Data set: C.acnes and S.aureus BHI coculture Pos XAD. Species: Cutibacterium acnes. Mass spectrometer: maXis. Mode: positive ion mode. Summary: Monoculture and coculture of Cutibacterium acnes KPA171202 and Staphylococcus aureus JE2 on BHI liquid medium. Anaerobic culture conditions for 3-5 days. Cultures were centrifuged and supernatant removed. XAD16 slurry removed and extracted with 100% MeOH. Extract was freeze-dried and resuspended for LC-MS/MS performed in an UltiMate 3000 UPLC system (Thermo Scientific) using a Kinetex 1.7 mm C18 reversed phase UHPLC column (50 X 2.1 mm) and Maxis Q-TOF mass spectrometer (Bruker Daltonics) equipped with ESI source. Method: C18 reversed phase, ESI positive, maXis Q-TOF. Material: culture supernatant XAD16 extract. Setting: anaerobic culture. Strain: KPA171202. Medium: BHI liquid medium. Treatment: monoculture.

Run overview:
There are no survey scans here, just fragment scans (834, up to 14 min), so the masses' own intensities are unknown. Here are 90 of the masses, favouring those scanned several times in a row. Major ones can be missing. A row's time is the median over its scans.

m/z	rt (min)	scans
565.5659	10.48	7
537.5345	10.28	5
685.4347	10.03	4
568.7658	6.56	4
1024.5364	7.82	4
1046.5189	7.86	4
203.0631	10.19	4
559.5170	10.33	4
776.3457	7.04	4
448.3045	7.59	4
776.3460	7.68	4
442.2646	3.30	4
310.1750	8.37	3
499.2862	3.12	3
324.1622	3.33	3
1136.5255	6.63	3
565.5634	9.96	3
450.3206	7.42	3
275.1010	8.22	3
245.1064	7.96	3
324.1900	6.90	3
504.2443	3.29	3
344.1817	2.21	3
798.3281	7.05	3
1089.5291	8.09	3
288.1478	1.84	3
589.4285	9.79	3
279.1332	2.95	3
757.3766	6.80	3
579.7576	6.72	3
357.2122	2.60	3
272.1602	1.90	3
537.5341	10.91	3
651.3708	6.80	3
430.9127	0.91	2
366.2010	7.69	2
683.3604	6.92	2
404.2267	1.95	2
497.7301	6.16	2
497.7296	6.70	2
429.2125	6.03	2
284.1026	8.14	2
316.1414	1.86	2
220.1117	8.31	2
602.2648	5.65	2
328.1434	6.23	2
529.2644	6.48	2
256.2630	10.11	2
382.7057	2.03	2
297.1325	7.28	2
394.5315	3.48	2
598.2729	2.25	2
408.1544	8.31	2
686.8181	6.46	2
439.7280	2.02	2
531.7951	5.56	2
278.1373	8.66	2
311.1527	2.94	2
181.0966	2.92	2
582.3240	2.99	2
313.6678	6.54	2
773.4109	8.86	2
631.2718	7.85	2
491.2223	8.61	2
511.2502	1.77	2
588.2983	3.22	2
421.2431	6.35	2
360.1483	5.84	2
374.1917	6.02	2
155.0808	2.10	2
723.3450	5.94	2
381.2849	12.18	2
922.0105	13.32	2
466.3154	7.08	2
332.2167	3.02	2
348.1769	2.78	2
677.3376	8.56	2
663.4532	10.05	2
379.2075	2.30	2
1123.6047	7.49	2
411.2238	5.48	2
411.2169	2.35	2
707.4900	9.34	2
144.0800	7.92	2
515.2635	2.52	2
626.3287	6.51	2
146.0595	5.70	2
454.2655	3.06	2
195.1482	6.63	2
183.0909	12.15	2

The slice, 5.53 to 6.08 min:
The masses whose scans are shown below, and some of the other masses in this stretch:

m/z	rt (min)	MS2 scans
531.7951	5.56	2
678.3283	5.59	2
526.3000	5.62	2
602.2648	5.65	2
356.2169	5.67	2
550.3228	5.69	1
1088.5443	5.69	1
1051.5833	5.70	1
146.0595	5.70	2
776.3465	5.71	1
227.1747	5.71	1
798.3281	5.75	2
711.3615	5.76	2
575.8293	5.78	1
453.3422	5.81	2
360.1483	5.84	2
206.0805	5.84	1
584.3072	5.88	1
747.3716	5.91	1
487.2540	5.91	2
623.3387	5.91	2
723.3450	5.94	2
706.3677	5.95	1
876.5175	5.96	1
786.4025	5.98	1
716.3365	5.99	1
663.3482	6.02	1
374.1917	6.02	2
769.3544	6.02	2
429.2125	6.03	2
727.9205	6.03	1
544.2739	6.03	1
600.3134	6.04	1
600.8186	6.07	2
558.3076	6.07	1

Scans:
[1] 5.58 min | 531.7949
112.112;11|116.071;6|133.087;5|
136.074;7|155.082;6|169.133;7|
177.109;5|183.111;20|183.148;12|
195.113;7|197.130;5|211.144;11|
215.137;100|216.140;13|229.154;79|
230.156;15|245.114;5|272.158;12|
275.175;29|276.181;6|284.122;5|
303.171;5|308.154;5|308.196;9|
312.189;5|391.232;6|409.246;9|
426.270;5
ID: By mass alone: 169.133 C9H17N2O+, 116.071 C5H10NO2+, 112.112 C7H14N+. Formula: undetermined. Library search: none.

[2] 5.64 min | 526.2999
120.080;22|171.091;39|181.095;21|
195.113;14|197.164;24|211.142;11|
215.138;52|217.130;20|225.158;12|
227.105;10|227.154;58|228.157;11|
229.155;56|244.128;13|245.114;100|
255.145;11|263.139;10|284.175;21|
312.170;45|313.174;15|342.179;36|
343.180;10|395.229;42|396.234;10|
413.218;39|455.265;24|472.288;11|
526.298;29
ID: By mass alone: 171.091 C11H11N2+, 120.080 C8H10N+. Possible markers: 120.080 (phenylalanine immonium). Formula: undetermined. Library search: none.

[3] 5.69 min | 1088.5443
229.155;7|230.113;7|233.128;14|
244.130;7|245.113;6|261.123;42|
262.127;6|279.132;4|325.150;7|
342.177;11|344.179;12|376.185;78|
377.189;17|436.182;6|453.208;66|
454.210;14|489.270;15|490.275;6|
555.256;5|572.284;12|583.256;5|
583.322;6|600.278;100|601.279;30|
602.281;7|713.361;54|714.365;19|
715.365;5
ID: Ion formula probably C53H74N11O14+.
Peak formulas, by exact mass:
- 344.179 C15H26N3O6+
- 342.177 C15H20N9O+
- 279.132 C14H19N2O4+
- 261.123 C14H17N2O3+
- 245.113 C11H13N6O+
- 244.130 C11H14N7+
- 233.128 C13H17N2O2+

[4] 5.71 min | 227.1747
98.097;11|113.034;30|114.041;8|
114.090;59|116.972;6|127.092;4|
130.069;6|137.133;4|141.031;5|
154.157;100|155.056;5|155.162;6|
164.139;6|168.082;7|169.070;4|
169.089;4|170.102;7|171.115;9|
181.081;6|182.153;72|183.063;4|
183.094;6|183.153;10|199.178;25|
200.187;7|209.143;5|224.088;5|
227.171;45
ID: Ion formula probably C12H23N2O2+. The call may need more than this one scan.
Peak formulas, by exact mass:
- 182.153 C11H20NO+ (CH3NO lost)
- 154.157 C10H20N+ (C2H3NO2 lost)
- 114.090 C6H12NO+
- 113.034 C4H5N2O2+
- 98.097 C6H12N+

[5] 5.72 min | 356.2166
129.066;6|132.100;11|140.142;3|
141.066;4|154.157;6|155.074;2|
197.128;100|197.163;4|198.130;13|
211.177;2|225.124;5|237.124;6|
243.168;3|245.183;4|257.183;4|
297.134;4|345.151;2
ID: Likely formula C17H29N3O5 ([M+H]+, ion C17H30N3O5+).
Peak formulas, by exact mass:
- 197.128 C10H17N2O2+
- 132.100 C6H14NO2+

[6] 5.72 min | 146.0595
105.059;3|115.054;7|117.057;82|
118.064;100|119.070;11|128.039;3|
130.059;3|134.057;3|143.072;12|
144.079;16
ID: Ion formula probably C9H8NO+. This scan alone may not settle the call.
Peak formulas, by exact mass:
- 118.064 C8H8N+ (CO lost)
- 117.057 C8H7N+•

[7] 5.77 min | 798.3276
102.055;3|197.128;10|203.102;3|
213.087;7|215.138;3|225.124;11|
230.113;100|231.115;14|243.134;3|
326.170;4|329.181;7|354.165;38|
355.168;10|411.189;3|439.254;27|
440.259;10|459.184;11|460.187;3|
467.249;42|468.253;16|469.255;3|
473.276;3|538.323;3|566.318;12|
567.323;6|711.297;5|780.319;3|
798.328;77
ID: Likely formula C35H49N7O13 ([M+Na]+, ion C35H49N7NaO13+). This ion alone may not settle the call.
Peak formulas, by exact mass:
- 798.328 C35H49N7NaO13+ precursor
- 711.297 C34H43N6O11+
- 225.124 C14H18NaO+
- 197.128 C10H17N2O2+

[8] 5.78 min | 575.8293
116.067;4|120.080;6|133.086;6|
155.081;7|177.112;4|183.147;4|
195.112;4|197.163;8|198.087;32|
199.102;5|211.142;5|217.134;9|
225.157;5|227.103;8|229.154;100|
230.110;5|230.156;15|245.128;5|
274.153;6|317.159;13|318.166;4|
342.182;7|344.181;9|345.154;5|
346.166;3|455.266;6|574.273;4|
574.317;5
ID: By mass alone: 133.086 C6H13O3+, 120.080 C8H10N+. Formula: undetermined. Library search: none.

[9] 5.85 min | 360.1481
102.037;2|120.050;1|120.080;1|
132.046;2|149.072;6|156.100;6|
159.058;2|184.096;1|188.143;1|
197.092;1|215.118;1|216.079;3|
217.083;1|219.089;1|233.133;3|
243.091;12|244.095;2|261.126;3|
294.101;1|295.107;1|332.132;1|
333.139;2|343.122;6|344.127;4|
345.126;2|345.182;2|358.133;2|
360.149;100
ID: Ion formula C25H18N3+; adduct and structure open. This scan alone may not settle the call.

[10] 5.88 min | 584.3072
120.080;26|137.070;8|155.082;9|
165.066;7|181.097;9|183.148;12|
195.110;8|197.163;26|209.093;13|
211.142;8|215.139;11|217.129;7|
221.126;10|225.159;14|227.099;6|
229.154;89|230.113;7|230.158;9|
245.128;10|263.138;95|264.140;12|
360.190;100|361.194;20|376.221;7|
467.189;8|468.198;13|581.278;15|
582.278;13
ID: Ion formula probably C30H42N5O7+.
Peak formulas, by exact mass:
- 467.189 C24H27N4O6+
- 376.221 C20H30N3O4+
- 360.190 C19H26N3O4+
- 263.138 C14H19N2O3+
- 245.128 C14H17N2O2+
- 230.113 C9H16N3O4+
- 229.154 C11H21N2O3+
- 225.159 C12H21N2O2+
- 217.129 C8H17N4O3+
- 215.139 C10H19N2O3+
- 197.163 C11H21N2O+
- 183.148 C10H19N2O+
- 181.097 C9H13N2O2+
- 165.066 C8H9N2O2+
- 137.070 C7H9N2O+
- 120.080 C8H10N+

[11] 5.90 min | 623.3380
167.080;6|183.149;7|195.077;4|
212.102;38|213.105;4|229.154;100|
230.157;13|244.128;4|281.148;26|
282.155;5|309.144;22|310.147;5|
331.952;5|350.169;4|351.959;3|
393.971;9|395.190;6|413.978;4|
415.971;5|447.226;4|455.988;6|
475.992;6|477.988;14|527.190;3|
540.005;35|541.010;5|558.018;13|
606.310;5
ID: Ion formula probably C29H47N6O9+.
Peak formulas, by exact mass:
- 606.310 C29H44N5O9+ (NH3 lost)
- 395.190 C18H27N4O6+
- 282.155 C12H20N5O3+
- 229.154 C11H21N2O3+
- 212.102 C9H14N3O3+
- 183.149 C10H19N2O+
- 167.080 C8H11N2O2+

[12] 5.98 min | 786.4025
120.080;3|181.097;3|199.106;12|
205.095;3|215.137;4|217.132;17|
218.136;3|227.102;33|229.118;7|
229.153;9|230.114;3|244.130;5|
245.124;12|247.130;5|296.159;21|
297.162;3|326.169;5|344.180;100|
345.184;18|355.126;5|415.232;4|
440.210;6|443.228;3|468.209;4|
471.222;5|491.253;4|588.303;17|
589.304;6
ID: Likely formula C38H55N7O11 ([M+H]+, ion C38H56N7O11+).
Peak formulas, by exact mass:
- 588.303 C34H42N3O6+
- 355.126 C19H19N2O5+
- 245.124 C9H17N4O4+
- 244.130 C11H14N7+
- 229.153 C11H21N2O3+
- 217.132 C13H17N2O+
- 199.106 C9H15N2O3+

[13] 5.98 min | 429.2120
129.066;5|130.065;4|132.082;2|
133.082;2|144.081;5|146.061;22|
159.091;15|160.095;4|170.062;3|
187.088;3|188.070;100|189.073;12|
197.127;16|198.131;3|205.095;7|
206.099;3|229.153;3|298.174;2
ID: Likely formula C22H28N4O5 ([M+H]+, ion C22H29N4O5+).
Peak formulas, by exact mass:
- 205.095 C11H13N2O2+
- 197.127 C10H17N2O2+
- 188.070 C11H10NO2+
- 159.091 C10H11N2+
- 130.065 C9H8N+
- 129.066 C5H9N2O2+

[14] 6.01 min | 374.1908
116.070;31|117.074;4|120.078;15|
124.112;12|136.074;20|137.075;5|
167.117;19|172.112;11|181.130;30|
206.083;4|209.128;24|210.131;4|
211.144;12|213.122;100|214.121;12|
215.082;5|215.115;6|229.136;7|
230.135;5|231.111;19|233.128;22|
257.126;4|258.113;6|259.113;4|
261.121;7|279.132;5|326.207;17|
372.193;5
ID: By mass alone: 167.117 C9H15N2O+, 124.112 C8H14N+, 116.070 C5H10NO2+. Formula: undetermined. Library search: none.

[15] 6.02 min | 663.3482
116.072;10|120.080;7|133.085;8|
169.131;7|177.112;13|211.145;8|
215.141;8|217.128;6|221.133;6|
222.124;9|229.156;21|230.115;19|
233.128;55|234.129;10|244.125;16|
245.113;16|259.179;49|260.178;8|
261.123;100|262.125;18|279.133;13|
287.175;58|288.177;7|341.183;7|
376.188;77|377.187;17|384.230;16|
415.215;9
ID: By mass alone: 133.085 C6H13O3+, 120.080 C8H10N+. Formula: undetermined. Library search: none.

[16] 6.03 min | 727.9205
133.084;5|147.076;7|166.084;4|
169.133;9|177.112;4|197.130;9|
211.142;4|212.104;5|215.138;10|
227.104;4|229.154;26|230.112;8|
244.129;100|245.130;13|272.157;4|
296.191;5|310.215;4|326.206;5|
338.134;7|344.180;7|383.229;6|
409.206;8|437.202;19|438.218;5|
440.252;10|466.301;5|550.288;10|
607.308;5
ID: By mass alone: 169.133 C9H17N2O+, 147.076 C5H11N2O3+. Formula: undetermined. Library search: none.

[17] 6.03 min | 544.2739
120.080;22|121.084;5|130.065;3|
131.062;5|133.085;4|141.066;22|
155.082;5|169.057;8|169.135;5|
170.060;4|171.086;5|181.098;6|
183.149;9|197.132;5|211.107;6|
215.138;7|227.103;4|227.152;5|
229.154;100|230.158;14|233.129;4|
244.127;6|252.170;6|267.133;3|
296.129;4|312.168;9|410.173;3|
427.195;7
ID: Likely formula C27H37N5O7 ([M+H]+, ion C27H38N5O7+).
Peak formulas, by exact mass:
- 427.195 C22H27N4O5+
- 312.168 C18H22N3O2+
- 252.170 C13H22N3O2+
- 244.127 C10H18N3O4+
- 229.154 C11H21N2O3+
- 215.138 C10H19N2O3+
- 211.107 C10H15N2O3+
- 197.132 C15H17+
- 183.149 C10H19N2O+
- 171.086 C6H11N4O2+
- 141.066 C6H9N2O2+
- 120.080 C8H10N+

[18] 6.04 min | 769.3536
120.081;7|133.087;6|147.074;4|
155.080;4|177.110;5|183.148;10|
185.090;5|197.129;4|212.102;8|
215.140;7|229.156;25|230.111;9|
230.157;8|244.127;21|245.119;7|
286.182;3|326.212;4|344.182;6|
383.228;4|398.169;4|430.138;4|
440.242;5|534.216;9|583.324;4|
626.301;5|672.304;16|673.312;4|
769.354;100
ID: By mass alone: 120.081 C8H10N+. Possible markers: 120.081 (phenylalanine immonium). Formula: undetermined. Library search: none.

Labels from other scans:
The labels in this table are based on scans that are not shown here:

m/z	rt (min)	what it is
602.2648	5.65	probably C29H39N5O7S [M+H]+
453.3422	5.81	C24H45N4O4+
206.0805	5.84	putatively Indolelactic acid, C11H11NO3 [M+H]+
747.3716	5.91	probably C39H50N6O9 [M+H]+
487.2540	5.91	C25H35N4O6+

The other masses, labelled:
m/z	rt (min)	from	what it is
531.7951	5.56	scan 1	unknown
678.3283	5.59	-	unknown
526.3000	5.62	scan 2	unknown
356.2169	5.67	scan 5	probably C17H29N3O5 [M+H]+
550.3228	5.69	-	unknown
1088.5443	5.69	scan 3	tentatively C53H74N11O14+
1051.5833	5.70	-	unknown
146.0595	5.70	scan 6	tentatively C9H8NO+
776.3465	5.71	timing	probably [M+H]+ of the molecule that gives 798.3281 (C35H49N7O13)
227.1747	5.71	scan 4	tentatively C12H23N2O2+
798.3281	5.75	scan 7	probably C35H49N7O13 [M+Na]+
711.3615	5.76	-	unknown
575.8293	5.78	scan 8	unknown
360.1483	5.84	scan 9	probably C25H18N3+
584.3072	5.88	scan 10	tentatively C30H42N5O7+
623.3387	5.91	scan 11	tentatively C29H47N6O9+
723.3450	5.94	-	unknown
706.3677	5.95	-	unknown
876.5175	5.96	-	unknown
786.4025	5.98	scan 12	probably C38H55N7O11 [M+H]+
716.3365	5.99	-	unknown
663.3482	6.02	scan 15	unknown
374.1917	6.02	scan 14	unknown
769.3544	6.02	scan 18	unknown
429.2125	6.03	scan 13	probably C22H28N4O5 [M+H]+
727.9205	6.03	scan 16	unknown
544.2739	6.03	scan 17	probably C27H37N5O7 [M+H]+
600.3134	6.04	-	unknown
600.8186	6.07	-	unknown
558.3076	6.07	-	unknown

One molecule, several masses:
- At 5.75 min, 2 masses probably come from one molecule, C35H49N7O13: 798.3281 [M+Na]+ and 776.3465 [M+H]+.